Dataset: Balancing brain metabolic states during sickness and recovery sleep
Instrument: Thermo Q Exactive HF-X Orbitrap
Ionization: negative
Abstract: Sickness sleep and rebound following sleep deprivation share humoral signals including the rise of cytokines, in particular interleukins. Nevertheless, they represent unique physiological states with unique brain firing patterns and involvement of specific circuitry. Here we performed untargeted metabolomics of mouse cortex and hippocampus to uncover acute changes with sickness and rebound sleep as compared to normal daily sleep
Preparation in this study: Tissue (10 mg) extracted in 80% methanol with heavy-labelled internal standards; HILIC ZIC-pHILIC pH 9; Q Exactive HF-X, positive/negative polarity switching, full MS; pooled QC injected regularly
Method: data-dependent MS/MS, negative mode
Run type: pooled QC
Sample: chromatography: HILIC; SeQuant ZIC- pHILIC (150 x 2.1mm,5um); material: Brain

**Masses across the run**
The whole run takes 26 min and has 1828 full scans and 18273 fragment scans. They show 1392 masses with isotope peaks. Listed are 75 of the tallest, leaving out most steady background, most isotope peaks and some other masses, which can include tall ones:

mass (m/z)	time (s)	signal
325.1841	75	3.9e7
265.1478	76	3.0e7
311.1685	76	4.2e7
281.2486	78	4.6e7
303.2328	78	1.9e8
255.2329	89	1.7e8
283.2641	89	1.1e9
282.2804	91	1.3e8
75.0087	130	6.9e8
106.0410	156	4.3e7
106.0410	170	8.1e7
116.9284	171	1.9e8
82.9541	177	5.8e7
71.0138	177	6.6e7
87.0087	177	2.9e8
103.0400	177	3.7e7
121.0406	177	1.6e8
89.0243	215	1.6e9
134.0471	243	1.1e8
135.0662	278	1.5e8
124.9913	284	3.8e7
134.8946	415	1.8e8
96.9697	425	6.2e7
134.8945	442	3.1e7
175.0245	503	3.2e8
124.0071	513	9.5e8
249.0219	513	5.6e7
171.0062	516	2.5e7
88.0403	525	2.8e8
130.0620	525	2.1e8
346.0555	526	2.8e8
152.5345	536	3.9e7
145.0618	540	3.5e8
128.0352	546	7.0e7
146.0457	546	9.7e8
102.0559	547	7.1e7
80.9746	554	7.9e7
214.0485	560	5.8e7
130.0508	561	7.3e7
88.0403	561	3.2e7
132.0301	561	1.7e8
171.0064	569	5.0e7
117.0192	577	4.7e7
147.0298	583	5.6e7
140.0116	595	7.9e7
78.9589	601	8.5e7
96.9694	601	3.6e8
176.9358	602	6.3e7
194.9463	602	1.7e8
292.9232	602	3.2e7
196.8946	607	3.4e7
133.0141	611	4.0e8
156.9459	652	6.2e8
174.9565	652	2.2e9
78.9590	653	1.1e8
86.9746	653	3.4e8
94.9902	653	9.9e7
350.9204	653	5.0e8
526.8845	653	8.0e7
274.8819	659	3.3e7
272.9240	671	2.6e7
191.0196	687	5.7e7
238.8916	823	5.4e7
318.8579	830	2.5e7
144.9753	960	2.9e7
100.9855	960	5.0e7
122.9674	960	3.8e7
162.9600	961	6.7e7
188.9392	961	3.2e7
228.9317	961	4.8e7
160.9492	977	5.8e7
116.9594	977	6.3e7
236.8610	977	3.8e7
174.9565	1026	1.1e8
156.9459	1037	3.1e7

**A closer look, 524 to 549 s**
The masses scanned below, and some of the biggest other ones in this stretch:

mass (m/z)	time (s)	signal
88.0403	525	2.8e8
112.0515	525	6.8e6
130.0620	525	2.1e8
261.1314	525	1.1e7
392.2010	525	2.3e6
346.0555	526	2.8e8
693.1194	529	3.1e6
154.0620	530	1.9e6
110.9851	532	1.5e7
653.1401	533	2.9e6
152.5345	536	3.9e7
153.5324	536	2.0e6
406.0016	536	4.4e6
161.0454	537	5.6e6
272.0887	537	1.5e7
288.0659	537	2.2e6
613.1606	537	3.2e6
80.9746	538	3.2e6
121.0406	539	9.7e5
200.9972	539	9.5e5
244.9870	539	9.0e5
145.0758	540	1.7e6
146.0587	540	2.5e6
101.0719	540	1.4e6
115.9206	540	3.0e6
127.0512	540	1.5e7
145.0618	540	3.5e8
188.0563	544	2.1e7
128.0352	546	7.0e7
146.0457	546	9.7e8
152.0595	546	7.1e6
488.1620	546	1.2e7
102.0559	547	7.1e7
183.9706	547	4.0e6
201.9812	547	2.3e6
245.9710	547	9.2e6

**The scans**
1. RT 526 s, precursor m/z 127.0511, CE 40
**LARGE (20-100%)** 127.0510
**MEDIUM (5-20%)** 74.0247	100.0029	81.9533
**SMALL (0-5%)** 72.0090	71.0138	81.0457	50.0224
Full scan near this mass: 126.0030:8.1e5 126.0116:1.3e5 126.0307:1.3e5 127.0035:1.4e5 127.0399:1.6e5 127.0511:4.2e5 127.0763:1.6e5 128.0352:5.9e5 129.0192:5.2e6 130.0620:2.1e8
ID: Best ion formula, uncertain: C5H7N2O2-. Confidence 0.82. The spectrum may be mixed.
Peaks:
  127.0510 precursor
  81.0457 C4H5N2- (CH2O2 lost)
  74.0247 C2H4NO2- (C3H3N lost)
  72.0090 C2H2NO2- (C3H5N lost)
  71.0138 C3H3O2- (C2H4N2 lost)

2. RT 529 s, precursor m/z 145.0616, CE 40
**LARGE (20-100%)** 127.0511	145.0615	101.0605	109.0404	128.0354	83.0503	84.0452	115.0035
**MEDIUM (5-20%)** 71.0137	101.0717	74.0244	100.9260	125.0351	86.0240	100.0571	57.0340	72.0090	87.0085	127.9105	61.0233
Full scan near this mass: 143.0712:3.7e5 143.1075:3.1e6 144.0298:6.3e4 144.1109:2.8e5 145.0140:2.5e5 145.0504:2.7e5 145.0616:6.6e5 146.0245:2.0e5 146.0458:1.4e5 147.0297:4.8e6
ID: Best ion formula, uncertain: C5H9N2O3-. This ion alone may not settle the call. Confidence 0.77.
Peaks:
  145.0615 precursor
  128.0354 C5H6NO3- (NH3 lost)
  127.0511 C5H7N2O2- (H2O lost)
  109.0404 C5H5N2O- (2 H2O lost)
  101.0717 C4H9N2O- (CO2 lost)
  87.0085 C3H3O3- (C2H6N2 lost)
  86.0240 C3H4NO2- (C2H5NO lost)
  84.0452 C4H6NO- (CH3NO2 lost)
  74.0244 C2H4NO2- (C3H5NO lost)
  72.0090 C2H2NO2- (C3H7NO lost)
  71.0137 C3H3O2- (C2H6N2O lost)
  57.0340 C3H5O- (C2H4N2O2 lost)

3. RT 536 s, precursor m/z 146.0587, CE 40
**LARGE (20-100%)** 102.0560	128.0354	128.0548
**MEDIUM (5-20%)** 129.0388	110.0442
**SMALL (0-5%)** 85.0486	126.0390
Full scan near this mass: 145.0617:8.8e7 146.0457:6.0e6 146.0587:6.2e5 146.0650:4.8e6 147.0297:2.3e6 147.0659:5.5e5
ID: No formula scored well. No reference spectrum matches. The spectrum may be mixed.

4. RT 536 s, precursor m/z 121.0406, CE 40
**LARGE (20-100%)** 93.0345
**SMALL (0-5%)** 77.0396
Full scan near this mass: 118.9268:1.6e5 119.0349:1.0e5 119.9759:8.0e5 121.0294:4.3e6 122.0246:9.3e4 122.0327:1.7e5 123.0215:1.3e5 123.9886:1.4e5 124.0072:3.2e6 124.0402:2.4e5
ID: C6H5N2O-; most likely C6H6N2O as [M-H]-. No structure assigned. The spectrum may be mixed.

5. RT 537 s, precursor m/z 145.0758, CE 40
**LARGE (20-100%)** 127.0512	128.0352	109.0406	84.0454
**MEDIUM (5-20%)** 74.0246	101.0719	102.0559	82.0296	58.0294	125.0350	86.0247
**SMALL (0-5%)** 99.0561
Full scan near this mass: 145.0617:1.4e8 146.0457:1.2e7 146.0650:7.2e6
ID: No formula scored well. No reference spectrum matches. The spectrum may be mixed.

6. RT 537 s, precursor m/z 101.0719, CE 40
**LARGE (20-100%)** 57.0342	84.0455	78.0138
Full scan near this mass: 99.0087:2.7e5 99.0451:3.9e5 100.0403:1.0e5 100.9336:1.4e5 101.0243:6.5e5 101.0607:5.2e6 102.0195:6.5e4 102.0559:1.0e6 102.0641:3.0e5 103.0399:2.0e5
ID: C4H9N2O-; most likely C4H10N2O as [M-H]-. No structure assigned. Confidence 0.91.
Peaks:
  84.0455 C4H6NO- (NH3 lost)
  57.0342 C3H5O- (CH4N2 lost)

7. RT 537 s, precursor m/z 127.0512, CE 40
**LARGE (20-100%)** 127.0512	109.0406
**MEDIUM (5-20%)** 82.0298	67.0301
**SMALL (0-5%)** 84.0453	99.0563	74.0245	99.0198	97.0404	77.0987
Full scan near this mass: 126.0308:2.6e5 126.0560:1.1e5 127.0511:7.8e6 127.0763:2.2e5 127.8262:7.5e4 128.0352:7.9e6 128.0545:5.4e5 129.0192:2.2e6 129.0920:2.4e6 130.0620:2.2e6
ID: Ion formula C5H7N2O2-; adduct and structure open. Confidence 1.00.
Peaks:
  127.0512 precursor
  109.0406 C5H5N2O- (H2O lost)
  99.0563 C4H7N2O- (CO lost)
  99.0198 C3H3N2O2- (C2H4 lost)
  97.0404 C4H5N2O- (CH2O lost)
  84.0453 C4H6NO- (HNCO lost)
  82.0298 C4H4NO- (CH3NO lost)
  74.0245 C2H4NO2- (C3H3N lost)
  67.0301 C3H3N2- (C2H4O2 lost)

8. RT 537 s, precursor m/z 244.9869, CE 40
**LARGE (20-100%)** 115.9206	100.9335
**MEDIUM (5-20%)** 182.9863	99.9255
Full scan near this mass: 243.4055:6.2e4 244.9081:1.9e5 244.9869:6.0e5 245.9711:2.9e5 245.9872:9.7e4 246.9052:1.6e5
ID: Likely inorganic or metal-containing ion. Confidence 0.80.

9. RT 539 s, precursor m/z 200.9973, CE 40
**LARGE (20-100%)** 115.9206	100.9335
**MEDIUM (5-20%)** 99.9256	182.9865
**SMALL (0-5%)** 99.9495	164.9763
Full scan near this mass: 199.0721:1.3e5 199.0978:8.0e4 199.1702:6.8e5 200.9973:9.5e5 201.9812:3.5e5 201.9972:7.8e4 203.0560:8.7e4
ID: Likely inorganic or metal-containing ion. Confidence 0.80.

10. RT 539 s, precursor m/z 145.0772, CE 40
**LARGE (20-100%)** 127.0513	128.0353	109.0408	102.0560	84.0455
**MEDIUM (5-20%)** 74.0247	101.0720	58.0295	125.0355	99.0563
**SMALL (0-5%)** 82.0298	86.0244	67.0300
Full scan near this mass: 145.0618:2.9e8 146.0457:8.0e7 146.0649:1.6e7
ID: No formula scored well. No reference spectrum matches. The spectrum may be mixed.

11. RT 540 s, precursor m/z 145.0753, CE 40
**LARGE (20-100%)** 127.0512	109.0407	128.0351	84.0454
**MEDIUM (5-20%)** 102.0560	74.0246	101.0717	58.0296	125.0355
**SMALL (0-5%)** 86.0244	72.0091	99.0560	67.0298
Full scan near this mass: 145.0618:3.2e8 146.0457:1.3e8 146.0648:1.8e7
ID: No formula scored well. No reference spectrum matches. The spectrum may be mixed.

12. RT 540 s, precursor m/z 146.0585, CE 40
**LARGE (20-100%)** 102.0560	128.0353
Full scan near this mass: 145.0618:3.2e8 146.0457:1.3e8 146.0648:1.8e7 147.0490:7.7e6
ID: No formula scored well. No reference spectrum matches. The spectrum may be mixed.

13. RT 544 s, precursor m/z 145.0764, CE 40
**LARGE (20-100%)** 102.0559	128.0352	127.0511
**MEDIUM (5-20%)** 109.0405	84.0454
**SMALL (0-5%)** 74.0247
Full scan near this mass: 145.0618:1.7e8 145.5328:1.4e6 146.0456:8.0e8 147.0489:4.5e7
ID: No formula scored well. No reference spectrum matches. The spectrum may be mixed.

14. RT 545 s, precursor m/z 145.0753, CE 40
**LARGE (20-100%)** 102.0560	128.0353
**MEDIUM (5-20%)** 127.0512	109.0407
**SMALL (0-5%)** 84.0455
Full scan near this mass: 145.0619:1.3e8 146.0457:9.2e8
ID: No formula scored well. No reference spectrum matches. The spectrum may be mixed.

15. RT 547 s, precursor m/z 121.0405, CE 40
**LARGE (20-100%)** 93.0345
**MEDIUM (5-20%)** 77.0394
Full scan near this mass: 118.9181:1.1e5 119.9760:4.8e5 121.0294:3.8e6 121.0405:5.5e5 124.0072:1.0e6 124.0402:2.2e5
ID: C6H5N2O-; most likely C6H6N2O as [M-H]-. No structure assigned. The spectrum may be mixed.

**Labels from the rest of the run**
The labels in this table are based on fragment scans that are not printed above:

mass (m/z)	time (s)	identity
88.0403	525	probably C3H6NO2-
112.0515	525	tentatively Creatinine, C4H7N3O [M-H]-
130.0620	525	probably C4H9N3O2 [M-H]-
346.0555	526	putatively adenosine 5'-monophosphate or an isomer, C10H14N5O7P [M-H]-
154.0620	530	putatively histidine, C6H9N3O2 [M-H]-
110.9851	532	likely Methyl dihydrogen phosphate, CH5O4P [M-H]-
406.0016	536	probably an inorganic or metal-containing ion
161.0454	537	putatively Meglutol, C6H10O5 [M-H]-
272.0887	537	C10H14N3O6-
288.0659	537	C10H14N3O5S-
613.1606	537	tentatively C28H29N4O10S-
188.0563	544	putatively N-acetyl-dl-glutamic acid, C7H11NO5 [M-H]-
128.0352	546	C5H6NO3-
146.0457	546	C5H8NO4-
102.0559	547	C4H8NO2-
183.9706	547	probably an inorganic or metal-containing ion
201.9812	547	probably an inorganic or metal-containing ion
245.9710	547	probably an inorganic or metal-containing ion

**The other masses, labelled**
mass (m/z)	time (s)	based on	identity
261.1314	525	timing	probably [2M-H]- of the molecule that gives 130.0620 (C4H9N3O2)
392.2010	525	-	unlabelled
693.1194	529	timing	probably [2M-H]- of the molecule that gives 346.0555 (putatively adenosine 5'-monophosphate or an isomer)
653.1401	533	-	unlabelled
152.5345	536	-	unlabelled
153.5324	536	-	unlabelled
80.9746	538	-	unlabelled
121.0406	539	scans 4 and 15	probably C6H6N2O [M-H]- (the spectrum may be mixed)
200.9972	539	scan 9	probably an inorganic or metal-containing ion
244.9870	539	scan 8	probably an inorganic or metal-containing ion
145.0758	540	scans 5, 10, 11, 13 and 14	unlabelled
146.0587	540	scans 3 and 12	unlabelled
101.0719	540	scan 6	probably C4H10N2O [M-H]-
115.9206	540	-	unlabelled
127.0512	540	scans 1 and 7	tentatively C5H7N2O2- (the spectrum may be mixed)
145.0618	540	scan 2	tentatively C5H9N2O3-
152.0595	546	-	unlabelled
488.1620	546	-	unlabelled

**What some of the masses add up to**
- At 525 s, 2 masses probably come from one molecule, C4H9N3O2: 130.0620 [M-H]- and 261.1314 [2M-H]-.
- At 526 s, 2 masses probably come from one molecule, putatively adenosine 5'-monophosphate or an isomer (C10H14N5O7P): 346.0555 [M-H]- and 693.1194 [2M-H]-.